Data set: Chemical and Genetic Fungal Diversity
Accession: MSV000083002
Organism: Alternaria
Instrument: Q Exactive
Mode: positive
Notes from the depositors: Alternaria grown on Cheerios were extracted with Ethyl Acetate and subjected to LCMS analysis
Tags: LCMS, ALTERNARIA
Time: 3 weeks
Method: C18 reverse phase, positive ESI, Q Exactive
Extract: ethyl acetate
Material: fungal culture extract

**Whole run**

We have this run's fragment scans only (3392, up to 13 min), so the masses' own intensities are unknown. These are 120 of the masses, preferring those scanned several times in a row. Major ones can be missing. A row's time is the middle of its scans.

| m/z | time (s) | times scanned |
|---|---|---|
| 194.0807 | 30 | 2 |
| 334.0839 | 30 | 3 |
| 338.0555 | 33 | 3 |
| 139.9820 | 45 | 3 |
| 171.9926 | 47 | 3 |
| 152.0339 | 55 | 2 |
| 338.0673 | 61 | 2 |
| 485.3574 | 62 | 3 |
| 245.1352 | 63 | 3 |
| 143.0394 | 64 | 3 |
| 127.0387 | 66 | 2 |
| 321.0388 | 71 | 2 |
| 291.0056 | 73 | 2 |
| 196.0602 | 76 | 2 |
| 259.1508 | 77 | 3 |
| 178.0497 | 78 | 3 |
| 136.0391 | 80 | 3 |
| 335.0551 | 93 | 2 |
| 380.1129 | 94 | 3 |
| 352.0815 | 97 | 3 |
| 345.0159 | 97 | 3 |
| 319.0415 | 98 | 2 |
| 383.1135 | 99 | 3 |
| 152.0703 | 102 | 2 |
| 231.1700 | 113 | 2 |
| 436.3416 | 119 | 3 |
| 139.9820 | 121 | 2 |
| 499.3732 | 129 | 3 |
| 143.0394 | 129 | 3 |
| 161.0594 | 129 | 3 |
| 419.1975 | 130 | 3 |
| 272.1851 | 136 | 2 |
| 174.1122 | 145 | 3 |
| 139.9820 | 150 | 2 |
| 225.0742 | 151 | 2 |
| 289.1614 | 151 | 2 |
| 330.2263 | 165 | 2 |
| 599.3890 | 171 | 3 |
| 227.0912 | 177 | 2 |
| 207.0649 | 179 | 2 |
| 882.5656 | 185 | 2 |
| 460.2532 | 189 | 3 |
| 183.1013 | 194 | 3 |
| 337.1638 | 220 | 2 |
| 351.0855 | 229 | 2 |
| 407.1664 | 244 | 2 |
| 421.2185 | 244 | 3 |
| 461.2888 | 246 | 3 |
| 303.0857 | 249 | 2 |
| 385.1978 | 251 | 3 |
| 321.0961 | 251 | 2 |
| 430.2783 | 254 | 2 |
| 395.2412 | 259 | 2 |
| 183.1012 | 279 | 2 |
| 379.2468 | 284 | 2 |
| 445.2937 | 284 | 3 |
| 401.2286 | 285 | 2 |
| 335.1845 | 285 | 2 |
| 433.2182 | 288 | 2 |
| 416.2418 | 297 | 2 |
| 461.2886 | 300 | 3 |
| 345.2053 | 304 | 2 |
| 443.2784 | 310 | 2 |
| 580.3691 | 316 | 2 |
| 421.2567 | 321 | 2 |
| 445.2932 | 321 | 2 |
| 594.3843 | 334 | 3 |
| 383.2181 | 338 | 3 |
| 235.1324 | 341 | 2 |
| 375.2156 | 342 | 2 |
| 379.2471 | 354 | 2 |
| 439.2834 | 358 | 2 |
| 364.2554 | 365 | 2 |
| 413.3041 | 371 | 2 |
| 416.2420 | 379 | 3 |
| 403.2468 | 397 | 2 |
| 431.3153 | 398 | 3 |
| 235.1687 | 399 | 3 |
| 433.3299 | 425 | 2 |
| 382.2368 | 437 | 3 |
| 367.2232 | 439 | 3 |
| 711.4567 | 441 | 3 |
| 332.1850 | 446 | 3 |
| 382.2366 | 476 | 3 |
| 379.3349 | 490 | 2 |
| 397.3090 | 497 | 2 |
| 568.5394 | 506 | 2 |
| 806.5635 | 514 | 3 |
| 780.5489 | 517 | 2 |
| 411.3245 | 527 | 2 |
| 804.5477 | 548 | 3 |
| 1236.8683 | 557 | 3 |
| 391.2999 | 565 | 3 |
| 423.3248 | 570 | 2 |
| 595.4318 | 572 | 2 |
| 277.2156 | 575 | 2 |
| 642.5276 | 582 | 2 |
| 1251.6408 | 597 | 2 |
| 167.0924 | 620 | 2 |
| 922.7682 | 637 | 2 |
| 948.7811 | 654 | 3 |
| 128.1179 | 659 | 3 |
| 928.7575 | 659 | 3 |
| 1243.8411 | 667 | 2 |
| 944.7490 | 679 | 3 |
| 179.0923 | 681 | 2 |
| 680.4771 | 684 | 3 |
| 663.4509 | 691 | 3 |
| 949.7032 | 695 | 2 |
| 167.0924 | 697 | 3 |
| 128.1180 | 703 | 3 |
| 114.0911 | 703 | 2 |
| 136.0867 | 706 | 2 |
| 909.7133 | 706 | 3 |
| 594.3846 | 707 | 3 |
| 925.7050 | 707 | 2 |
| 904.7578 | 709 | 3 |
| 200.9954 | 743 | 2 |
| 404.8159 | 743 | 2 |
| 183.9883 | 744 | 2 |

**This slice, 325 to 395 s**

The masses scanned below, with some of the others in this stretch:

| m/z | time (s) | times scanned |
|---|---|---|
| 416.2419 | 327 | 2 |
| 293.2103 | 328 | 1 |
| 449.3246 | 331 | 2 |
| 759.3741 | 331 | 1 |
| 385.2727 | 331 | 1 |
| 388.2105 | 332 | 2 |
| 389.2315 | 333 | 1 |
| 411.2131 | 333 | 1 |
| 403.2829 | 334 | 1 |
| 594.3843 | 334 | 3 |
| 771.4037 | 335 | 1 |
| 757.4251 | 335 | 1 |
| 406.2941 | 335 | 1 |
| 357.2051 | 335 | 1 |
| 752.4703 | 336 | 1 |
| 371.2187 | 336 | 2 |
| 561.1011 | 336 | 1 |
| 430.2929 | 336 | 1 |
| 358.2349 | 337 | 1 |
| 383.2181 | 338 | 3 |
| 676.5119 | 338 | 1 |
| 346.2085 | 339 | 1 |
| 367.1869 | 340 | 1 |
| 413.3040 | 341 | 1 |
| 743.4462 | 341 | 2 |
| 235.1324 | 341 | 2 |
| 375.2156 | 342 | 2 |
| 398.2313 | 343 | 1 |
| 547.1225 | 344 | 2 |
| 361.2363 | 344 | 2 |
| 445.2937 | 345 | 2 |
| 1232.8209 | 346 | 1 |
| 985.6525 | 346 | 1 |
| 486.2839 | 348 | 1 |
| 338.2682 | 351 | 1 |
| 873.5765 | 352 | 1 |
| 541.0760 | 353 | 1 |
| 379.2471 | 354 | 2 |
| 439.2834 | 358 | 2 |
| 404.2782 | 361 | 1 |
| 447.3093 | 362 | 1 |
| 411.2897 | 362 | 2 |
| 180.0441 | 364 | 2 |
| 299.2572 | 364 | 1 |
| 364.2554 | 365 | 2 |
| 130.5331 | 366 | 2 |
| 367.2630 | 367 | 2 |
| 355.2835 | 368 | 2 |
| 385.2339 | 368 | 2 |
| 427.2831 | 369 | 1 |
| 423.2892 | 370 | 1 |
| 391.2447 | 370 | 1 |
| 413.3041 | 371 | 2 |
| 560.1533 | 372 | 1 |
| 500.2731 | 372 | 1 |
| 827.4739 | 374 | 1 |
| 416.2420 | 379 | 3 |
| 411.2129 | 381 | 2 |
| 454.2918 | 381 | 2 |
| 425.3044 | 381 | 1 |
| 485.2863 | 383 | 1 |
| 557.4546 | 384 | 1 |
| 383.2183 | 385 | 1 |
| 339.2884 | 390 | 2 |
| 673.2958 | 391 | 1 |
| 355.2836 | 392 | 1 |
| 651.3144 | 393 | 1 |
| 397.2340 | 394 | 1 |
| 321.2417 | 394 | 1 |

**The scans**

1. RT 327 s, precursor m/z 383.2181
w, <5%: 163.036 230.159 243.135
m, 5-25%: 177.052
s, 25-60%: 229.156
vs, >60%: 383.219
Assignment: Likely formula C22H32O4 ([M+Na]+, ion C22H32NaO4+). Class: Prenol lipids.
Peaks:
163.036 C7H8NaO3+
177.052 C8H10NaO3+
229.156 C14H22NaO+
243.135 C14H20NaO2+
383.219 precursor

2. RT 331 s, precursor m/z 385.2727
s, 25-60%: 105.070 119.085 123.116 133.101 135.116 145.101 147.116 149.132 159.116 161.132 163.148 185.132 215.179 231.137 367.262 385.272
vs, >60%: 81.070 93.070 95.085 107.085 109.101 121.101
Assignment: Composition C25H37O3+; not identified further. Class: Prenol lipids.
Peaks:
81.070 C6H9+
93.070 C7H9+
95.085 C7H11+
105.070 C8H9+
107.085 C8H11+
109.101 C8H13+
119.085 C9H11+
123.116 C9H15+
133.101 C10H13+
135.116 C10H15+
145.101 C11H13+
147.116 C11H15+
149.132 C11H17+
159.116 C12H15+
161.132 C12H17+
163.148 C12H19+
185.132 C14H17+
215.179 C16H23+
231.137 C15H19O2+
367.262 C25H35O2+
385.272 precursor

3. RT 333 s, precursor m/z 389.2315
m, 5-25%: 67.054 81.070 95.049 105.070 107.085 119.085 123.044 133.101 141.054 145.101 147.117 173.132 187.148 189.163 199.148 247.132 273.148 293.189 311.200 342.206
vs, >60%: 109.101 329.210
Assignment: Composition C23H33O5+; not identified further. Class: Prenol lipids.
Peaks:
67.054 C5H7+
81.070 C6H9+
95.049 C6H7O+
105.070 C8H9+
107.085 C8H11+
109.101 C8H13+
119.085 C9H11+
123.044 C7H7O2+
133.101 C10H13+
141.054 C7H9O3+
145.101 C11H13+
147.117 C11H15+
173.132 C13H17+
187.148 C14H19+
189.163 C14H21+
199.148 C15H19+
247.132 C15H19O3+
273.148 C17H21O3+
293.189 C21H25O+
311.200 C21H27O2+
329.210 C21H29O3+

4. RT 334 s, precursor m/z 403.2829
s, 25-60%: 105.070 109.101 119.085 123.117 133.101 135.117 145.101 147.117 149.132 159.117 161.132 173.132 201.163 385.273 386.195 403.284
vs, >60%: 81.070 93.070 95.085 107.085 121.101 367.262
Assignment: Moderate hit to terpestacin, CC1=CCC2(C)C(=O)C(O)=C(C(C)CO)C2CC=C(C)C(O)CCC(C)=CCC1; C25H38O4 as [M+H]+. The formula is firmer than the structure. The spectrum does not separate it from CC1=CCC2(C)C(=O)C(=O)C(=C(C)CO)C2CCC(C)C(O)CCC(C)=CCC1. Compound class: Organooxygen compounds.
Peaks:
95.085 C7H11+
105.070 C8H9+
107.085 C8H11+
109.101 C8H13+
119.085 C9H11+
133.101 C10H13+
135.117 C10H15+
145.101 C11H13+
147.117 C11H15+
149.132 C11H17+
159.117 C12H15+
161.132 C12H17+
173.132 C13H17+
201.163 C15H21+
367.262 C25H35O2+
385.273 C25H37O3+
403.284 precursor

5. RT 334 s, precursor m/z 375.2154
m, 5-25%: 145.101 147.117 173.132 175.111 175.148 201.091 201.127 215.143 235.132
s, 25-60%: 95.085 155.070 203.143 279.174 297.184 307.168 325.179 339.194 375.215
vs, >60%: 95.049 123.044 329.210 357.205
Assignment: Composition C22H31O5+; not identified further. Class: Prenol lipids.
Peaks:
95.049 C6H7O+
95.085 C7H11+
123.044 C7H7O2+
145.101 C11H13+
147.117 C11H15+
155.070 C8H11O3+
173.132 C13H17+
175.111 C12H15O+
175.148 C13H19+
201.091 C13H13O2+
201.127 C14H17O+
203.143 C14H19O+
215.143 C15H19O+
235.132 C14H19O3+
279.174 C20H23O+
297.184 C20H25O2+
307.168 C21H23O2+
325.179 C21H25O3+
329.210 C21H29O3+
339.194 C22H27O3+
357.205 C22H29O4+
375.215 precursor

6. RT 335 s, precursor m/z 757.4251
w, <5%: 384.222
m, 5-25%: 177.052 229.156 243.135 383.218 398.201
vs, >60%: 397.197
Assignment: Tentative formulas, best first: C37H67NaO12P+ 0.12. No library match.

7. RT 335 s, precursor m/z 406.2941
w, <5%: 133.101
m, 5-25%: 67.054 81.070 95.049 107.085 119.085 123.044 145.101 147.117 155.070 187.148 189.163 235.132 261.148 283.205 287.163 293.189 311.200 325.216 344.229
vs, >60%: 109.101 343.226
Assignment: Likely formula C24H36O4 ([M+NH4]+, ion C24H40NO4+). Class: Prenol lipids.
Peaks:
67.054 C5H7+
81.070 C6H9+
95.049 C6H7O+
107.085 C8H11+
109.101 C8H13+
119.085 C9H11+
123.044 C7H7O2+
133.101 C10H13+
145.101 C11H13+
147.117 C11H15+
155.070 C8H11O3+
187.148 C14H19+
189.163 C14H21+
235.132 C14H19O3+
261.148 C16H21O3+
293.189 C21H25O+
311.200 C21H27O2+
325.216 C22H29O2+
343.226 C22H31O3+

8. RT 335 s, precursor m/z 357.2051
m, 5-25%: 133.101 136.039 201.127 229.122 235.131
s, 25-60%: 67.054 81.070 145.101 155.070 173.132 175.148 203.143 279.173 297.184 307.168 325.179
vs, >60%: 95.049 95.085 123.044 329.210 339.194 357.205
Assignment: Composition C22H29O4+; not identified further. Class: Prenol lipids.
Peaks:
67.054 C5H7+
81.070 C6H9+
95.049 C6H7O+
95.085 C7H11+
123.044 C7H7O2+
133.101 C10H13+
145.101 C11H13+
155.070 C8H11O3+
173.132 C13H17+
175.148 C13H19+
201.127 C14H17O+
203.143 C14H19O+
229.122 C15H17O2+
279.173 C20H23O+
297.184 C20H25O2+
307.168 C21H23O2+
325.179 C21H25O3+
329.210 C21H29O3+
339.194 C22H27O3+
357.205 precursor

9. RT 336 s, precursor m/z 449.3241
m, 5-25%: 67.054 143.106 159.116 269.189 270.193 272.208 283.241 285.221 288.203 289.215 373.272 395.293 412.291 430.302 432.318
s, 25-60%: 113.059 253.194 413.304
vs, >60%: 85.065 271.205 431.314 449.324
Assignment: Tentative composition C27H45O5+.
Peaks:
67.054 C5H7+
85.065 C5H9O+
113.059 C6H9O2+
143.106 C8H15O2+
159.116 C12H15+
271.205 C19H27O+
283.241 C21H31+
285.221 C20H29O+
289.215 C19H29O2+
373.272 C24H37O3+
395.293 C27H39O2+
413.304 C27H41O3+
431.314 C27H43O4+
449.324 precursor

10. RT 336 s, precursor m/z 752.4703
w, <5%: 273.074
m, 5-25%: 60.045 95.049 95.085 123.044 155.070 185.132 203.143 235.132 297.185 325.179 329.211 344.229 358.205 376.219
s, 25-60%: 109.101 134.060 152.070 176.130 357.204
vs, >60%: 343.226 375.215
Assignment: Low-mass fragments fit 155.070 C8H11O3+, 152.070 C8H10NO2+, 123.044 C7H7O2+, 109.101 C8H13+, 95.085 C7H11+, 95.049 C6H7O+, 60.045 C2H6NO+. No formula scored well. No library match.

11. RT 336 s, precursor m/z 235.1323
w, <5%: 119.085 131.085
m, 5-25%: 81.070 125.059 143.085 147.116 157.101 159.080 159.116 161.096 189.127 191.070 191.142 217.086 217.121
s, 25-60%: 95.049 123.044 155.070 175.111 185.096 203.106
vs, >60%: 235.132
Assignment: Composition C14H19O3+; not identified further.
Peaks:
81.070 C6H9+
95.049 C6H7O+
119.085 C9H11+
123.044 C7H7O2+
125.059 C7H9O2+
131.085 C10H11+
143.085 C11H11+
147.116 C11H15+
155.070 C8H11O3+
157.101 C12H13+
159.080 C11H11O+
159.116 C12H15+
161.096 C11H13O+
175.111 C12H15O+
185.096 C13H13O+
189.127 C13H17O+
191.070 C11H11O3+
191.142 C13H19O+
203.106 C13H15O2+
217.121 C14H17O2+
235.132 precursor

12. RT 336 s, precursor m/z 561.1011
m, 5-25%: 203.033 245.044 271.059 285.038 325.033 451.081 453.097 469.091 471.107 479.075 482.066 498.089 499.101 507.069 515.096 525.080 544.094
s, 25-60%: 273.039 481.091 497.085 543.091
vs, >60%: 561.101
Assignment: Composition C29H21O12+; not identified further.
Peaks:
203.033 C11H7O4+
245.044 C13H9O5+
271.059 C15H11O5+
273.039 C14H9O6+
285.038 C15H9O6+
325.033 C17H9O7+
451.081 C27H15O7+
453.097 C27H17O7+
469.091 C27H17O8+
471.107 C27H19O8+
479.075 C28H15O8+
481.091 C28H17O8+
497.085 C28H17O9+
499.101 C28H19O9+
507.069 C29H15O9+
515.096 C28H19O10+
525.080 C29H17O10+
543.091 C29H19O11+
561.101 precursor

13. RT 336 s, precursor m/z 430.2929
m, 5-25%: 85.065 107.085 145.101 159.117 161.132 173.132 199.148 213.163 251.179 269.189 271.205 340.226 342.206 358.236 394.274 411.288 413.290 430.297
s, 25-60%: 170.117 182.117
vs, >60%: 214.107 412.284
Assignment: Level 3: C26H39NO4 | [M+H]+ | CCC(C)c1c(O)c(C(=O)C2C3C(C)CC(C)CC3C=CC2C2(C)OC2C)c(O)n1C or isomer.
Peaks:
107.085 C8H11+
145.101 C11H13+
159.117 C12H15+
161.132 C12H17+
170.117 C9H16NO2+
182.117 C10H16NO2+
213.163 C16H21+
214.107 C10H16NO4+
340.226 C22H30NO2+
358.236 C22H32NO3+
394.274 C26H36NO2+
412.284 C26H38NO3+
430.297 precursor

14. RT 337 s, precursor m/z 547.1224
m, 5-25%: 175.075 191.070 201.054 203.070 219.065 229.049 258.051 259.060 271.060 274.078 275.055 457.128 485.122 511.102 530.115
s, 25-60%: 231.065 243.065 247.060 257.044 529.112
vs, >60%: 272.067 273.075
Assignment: Likely formula C29H22O11 ([M+H]+, ion C29H23O11+).
Peaks:
175.075 C11H11O2+
191.070 C11H11O3+
201.054 C12H9O3+
203.070 C12H11O3+
219.065 C12H11O4+
229.049 C13H9O4+
231.065 C13H11O4+
243.065 C14H11O4+
247.060 C13H11O5+
257.044 C14H9O5+
259.060 C14H11O5+
271.060 C15H11O5+
272.067 C15H12O5+•
273.075 C15H13O5+
275.055 C14H11O6+
457.128 C27H21O7+
485.122 C28H21O8+
511.102 C29H19O9+
529.112 C29H21O10+

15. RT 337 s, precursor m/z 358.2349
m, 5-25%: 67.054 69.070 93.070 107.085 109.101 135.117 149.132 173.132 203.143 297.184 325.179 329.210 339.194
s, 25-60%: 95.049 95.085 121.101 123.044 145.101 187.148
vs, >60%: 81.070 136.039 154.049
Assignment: Low-mass fragments fit 173.132 C13H17+, 154.049 C7H8NO3+, 149.132 C11H17+, 145.101 C11H13+, 135.117 C10H15+, 123.044 C7H7O2+, 109.101 C8H13+, 107.085 C8H11+, 95.085 C7H11+, 95.049 C6H7O+, 93.070 C7H9+, 81.070 C6H9+, 69.070 C5H9+, 67.054 C5H7+. No formula scored well. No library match.

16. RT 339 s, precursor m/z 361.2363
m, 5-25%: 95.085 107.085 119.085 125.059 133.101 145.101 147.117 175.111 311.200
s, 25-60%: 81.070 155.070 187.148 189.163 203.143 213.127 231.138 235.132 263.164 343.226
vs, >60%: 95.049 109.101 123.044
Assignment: Composition C22H33O4+; not identified further. Class: Prenol lipids.
Peaks:
81.070 C6H9+
95.049 C6H7O+
95.085 C7H11+
107.085 C8H11+
109.101 C8H13+
119.085 C9H11+
123.044 C7H7O2+
125.059 C7H9O2+
133.101 C10H13+
145.101 C11H13+
147.117 C11H15+
155.070 C8H11O3+
175.111 C12H15O+
187.148 C14H19+
189.163 C14H21+
203.143 C14H19O+
213.127 C15H17O+
231.138 C15H19O2+
235.132 C14H19O3+
263.164 C16H23O3+
311.200 C21H27O2+
343.226 C22H31O3+

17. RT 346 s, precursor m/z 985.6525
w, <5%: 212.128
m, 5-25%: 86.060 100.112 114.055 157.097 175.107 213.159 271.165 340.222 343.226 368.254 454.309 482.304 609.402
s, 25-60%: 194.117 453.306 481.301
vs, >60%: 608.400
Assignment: Low-mass fragments fit 157.097 C7H13N2O2+, 114.055 C5H8NO2+, 100.112 C6H14N+, 86.060 C4H8NO+. No formula scored well. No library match.

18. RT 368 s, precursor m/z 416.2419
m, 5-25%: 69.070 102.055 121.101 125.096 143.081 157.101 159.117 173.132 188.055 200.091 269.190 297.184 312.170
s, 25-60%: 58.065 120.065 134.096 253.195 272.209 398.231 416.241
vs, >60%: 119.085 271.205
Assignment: Likely formula C24H33NO5 ([M+H]+, ion C24H34NO5+). This scan alone may not settle the call.
Peaks:
58.065 C3H8N+
69.070 C5H9+
102.055 C4H8NO2+
119.085 C9H11+
120.065 C4H10NO3+
125.096 C8H13O+
134.096 C9H12N+
157.101 C12H13+
159.117 C12H15+
173.132 C13H17+
188.055 C7H10NO5+
200.091 C9H14NO4+
253.195 C19H25+
269.190 C19H25O+
271.205 C19H27O+
297.184 C20H25O2+
398.231 C24H32NO4+
416.241 precursor

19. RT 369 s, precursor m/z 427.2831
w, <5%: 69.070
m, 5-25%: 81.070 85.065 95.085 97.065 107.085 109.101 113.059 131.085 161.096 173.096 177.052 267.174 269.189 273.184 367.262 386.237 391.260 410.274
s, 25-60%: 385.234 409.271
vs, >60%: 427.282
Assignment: Composition C27H39O4+; not identified further. This scan alone may not settle the call.
Peaks:
69.070 C5H9+
81.070 C6H9+
85.065 C5H9O+
95.085 C7H11+
97.065 C6H9O+
107.085 C8H11+
109.101 C8H13+
113.059 C6H9O2+
131.085 C10H11+
161.096 C11H13O+
173.096 C12H13O+
267.174 C19H23O+
269.189 C19H25O+
273.184 C18H25O2+
367.262 C25H35O2+
427.282 precursor

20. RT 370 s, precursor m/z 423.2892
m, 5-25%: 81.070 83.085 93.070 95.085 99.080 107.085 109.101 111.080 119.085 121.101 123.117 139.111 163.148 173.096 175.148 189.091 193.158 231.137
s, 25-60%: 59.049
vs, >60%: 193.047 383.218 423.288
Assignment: Tentative composition C28H39O3+. This scan alone may not settle the call.
Peaks:
59.049 C3H7O+
81.070 C6H9+
83.085 C6H11+
93.070 C7H9+
95.085 C7H11+
99.080 C6H11O+
107.085 C8H11+
109.101 C8H13+
111.080 C7H11O+
119.085 C9H11+
123.117 C9H15+
139.111 C9H15O+
163.148 C12H19+
173.096 C12H13O+
175.148 C13H19+
189.091 C12H13O2+
193.158 C13H21O+
231.137 C15H19O2+
423.288 precursor

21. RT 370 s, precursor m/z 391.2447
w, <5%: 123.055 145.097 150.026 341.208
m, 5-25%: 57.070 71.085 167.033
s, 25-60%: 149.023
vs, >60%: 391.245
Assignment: Likely formula C21H36O5 ([M+Na]+, ion C21H36NaO5+). This scan alone may not settle the call.
Peaks:
57.070 C4H9+
71.085 C5H11+
149.023 C8H5O3+
167.033 C8H7O4+
391.245 precursor

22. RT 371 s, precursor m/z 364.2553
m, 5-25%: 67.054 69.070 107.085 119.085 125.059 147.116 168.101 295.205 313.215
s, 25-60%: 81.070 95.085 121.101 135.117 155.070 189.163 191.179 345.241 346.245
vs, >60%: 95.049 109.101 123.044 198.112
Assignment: Likely formula C22H34O4 ([M+H]+, ion C22H35O4+). Class: Prenol lipids. What was isolated is the M+1 isotope of that ion.

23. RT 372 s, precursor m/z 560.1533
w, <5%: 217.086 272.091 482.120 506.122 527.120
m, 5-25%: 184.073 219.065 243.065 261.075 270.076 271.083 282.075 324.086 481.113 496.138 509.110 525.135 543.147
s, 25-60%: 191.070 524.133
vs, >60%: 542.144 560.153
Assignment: Tentatively COc1cc(O)c2c(c1)C1=CC3=Nc4cc(C)c(-c5cc(OC)cc(O)c5C(=O)O)cc4OC3(O)CC1(C)OC2=O or a related isomer (C30H25NO10, [M+H]+). Class: Benzoxazines.
Peaks:
191.070 C11H11O3+
219.065 C12H11O4+
243.065 C14H11O4+
261.075 C14H13O5+
270.076 C15H12NO4+
282.075 C16H12NO4+
324.086 C18H14NO5+
481.113 C25H21O10+
496.138 C29H22NO7+
506.122 C30H20NO7+
509.110 C29H19NO8+•
524.133 C30H22NO8+
542.144 C30H24NO9+
560.153 precursor
Chance of each structure for C30H25NO10 [M+H]+:
COc1cc(O)c2c(c1)C1=CC3=Nc4cc(C)c(-c5cc(OC)cc(O)c5C(=O)O)cc4OC3(O)CC1(C)OC2=O, p=0.41
something else, p=0.59

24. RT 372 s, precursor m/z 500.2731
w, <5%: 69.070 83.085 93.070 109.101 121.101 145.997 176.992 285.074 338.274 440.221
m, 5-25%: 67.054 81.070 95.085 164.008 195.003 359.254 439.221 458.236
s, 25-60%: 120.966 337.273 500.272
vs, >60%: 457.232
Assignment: Tentatively the lipid LPE 18:2 (C23H44NO7P, [M+Na]+).
Peaks:
67.054 C5H7+
69.070 C5H9+
81.070 C6H9+
93.070 C7H9+
95.085 C7H11+
109.101 C8H13+
164.008 C2H8NNaO4P+
176.992 C3H7NaO5P+
195.003 C3H9NaO6P+
337.273 C21H37O3+
359.254 C21H36NaO3+
439.221 C21H37NaO6P+
457.232 C21H39NaO7P+
500.272 precursor

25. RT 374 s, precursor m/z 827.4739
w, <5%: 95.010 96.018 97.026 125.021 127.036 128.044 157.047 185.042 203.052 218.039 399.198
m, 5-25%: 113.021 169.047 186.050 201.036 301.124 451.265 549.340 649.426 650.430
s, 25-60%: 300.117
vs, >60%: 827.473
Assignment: Likely formula C41H72O15 ([M+Na]+, ion C41H72NaO15+). Class: Prenol lipids.
Peaks:
95.010 C3H4NaO2+
97.026 C3H6NaO2+
113.021 C3H6NaO3+
125.021 C4H6NaO3+
127.036 C4H8NaO3+
157.047 C5H10NaO4+
169.047 C6H10NaO4+
185.042 C6H10NaO5+
201.036 C6H10NaO6+
203.052 C6H12NaO6+
301.124 C12H22NaO7+
399.198 C18H32NaO8+
451.265 C23H40NaO7+
649.426 C35H62NaO9+
827.473 precursor
Chance of each structure for C41H72O15 [M+Na]+:
CCC(C)CC(C)C=C(C)C(OC1OC(CO)C(O)C(O)C1O)C(C)C=C(C)C(O)C(C)C=C(C)C(O)C(C)C=C(C)C(=O)OC(C(O)CO)C(O)C(O)CO, p=0.04
CCC(C)CC(C)C=C(C)C(OC1OC(CO)C(O)C(O)C1O)C(C)C=C(C)C(O)C(C)C=C(C)C(O)C(C)C=C(C)C(=O)OC(CO)C(O)C(O)C(O)CO, p=0.04
CCC(C)CC(C)C=C(C)C(OC1OC(CO)C(O)C(O)C1O)C(C)C=C(C)C(O)C(C)C=C(C)C(O)C(C)C=C(C)C(=O)OCC(O)C(O)C(O)C(O)CO, p=0.04
something else, p=0.88

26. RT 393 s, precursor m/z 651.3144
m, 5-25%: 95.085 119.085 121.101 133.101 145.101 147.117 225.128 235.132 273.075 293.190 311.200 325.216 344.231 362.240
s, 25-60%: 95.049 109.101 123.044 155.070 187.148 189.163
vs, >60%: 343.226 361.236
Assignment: Tentative formulas, best first: C37H47O10+ 0.75. The first would be C37H46O10 as [M+H]+. If C37H47O10+: assigned ions: 361.236 C22H33O4+, 343.226 C22H31O3+, 325.216 C22H29O2+, 311.200 C21H27O2+, 293.190 C21H25O+, 273.075 C15H13O5+, 235.132 C14H19O3+, 225.128 C16H17O+, 189.163 C14H21+, 187.148 C14H19+, 155.070 C8H11O3+, 147.117 C11H15+, 145.101 C11H13+, 133.101 C10H13+, 123.044 C7H7O2+, 119.085 C9H11+, 109.101 C8H13+, 95.085 C7H11+, 95.049 C6H7O+. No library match.

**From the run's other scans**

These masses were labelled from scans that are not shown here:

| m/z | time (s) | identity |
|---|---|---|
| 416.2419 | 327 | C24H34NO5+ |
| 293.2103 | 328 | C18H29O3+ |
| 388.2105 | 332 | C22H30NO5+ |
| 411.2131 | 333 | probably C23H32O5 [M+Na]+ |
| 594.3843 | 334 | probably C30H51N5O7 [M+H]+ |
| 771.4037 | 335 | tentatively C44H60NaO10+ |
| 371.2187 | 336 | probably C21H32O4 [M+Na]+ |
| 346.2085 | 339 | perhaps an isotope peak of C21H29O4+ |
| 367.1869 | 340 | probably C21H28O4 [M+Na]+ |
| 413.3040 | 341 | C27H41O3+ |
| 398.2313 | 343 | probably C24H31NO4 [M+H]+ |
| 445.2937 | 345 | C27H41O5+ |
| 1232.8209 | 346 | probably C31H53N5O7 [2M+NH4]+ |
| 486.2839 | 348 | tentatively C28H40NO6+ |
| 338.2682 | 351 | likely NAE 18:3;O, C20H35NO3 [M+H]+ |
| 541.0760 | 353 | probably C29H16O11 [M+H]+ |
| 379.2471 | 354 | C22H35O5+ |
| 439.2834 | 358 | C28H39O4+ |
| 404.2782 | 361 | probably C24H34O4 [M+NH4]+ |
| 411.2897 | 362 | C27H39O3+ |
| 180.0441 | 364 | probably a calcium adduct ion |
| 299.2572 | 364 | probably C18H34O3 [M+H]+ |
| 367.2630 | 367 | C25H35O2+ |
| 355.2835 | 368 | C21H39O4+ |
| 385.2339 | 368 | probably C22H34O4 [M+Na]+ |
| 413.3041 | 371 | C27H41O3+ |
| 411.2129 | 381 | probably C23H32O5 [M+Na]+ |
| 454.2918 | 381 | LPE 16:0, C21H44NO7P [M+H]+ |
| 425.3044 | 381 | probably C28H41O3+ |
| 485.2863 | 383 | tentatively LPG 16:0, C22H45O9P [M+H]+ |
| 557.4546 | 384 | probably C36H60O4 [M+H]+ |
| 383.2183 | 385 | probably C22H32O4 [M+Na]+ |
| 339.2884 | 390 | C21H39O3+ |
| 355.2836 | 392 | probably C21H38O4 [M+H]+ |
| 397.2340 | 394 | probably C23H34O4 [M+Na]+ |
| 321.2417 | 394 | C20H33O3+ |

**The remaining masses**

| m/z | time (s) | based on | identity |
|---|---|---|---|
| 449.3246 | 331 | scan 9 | tentatively C27H45O5+ |
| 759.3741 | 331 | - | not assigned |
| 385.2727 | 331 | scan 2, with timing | probably [M+H-H2O]+ of the molecule that gives 403.2829 (tentatively terpestacin or an isomer) |
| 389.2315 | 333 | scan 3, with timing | probably [M+H]+ of the molecule that gives 411.2131 (C23H32O5) |
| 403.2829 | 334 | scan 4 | tentatively terpestacin or an isomer, C25H38O4 [M+H]+ |
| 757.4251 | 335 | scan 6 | not assigned |
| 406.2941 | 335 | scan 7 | probably C24H36O4 [M+NH4]+ |
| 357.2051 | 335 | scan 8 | C22H29O4+ |
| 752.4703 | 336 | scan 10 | not assigned |
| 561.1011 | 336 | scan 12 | C29H21O12+ |
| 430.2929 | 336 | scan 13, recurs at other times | tentatively CCC(C)c1c(O)c(C(=O)C2C3C(C)CC(C)CC3C=CC2C2(C)OC2C)c(O)n1C or an isomer, C26H39NO4 [M+H]+ (perhaps background, or a peak's tail) |
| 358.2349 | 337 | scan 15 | not assigned |
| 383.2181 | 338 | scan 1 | probably C22H32O4 [M+Na]+ |
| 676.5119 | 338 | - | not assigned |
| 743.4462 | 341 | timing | probably [2M+Na]+ of the molecule that gives 383.2181 (C22H32O4) |
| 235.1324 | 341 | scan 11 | C14H19O3+ |
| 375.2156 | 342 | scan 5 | C22H31O5+ |
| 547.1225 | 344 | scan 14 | probably C29H22O11 [M+H]+ |
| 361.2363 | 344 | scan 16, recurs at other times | C22H33O4+ (perhaps background, or a peak's tail) |
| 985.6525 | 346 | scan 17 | not assigned |
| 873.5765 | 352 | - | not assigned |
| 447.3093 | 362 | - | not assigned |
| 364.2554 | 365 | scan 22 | perhaps an isotope peak of C22H35O4+ |
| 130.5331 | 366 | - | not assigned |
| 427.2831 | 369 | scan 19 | probably C27H39O4+ |
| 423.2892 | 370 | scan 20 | tentatively C28H39O3+ |
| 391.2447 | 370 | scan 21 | probably C21H36O5 [M+Na]+ |
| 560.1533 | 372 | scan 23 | tentatively COc1cc(O)c2c(c1)C1=CC3=Nc4cc(C)c(-c5cc(OC)cc(O)c5C(=O)O)cc4OC3(O)CC1(C)OC2=O or an isomer, C30H25NO10 [M+H]+ |
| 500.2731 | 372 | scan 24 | tentatively LPE 18:2, C23H44NO7P [M+Na]+ |
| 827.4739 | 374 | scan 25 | probably C41H72O15 [M+Na]+ |
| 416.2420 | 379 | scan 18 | probably C24H33NO5 [M+H]+ |
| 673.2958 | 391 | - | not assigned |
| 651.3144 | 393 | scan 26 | not assigned |

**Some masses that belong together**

- At 333 s, 2 masses probably come from one molecule, C23H32O5: 411.2131 [M+Na]+ and 389.2315 [M+H]+.
- At 334 s, 2 masses probably come from one molecule, tentatively terpestacin or an isomer (C25H38O4): 403.2829 [M+H]+ and 385.2727 [M+H-H2O]+.
- At 338 s, 2 masses probably come from one molecule, C22H32O4: 383.2181 [M+Na]+ and 743.4462 [2M+Na]+.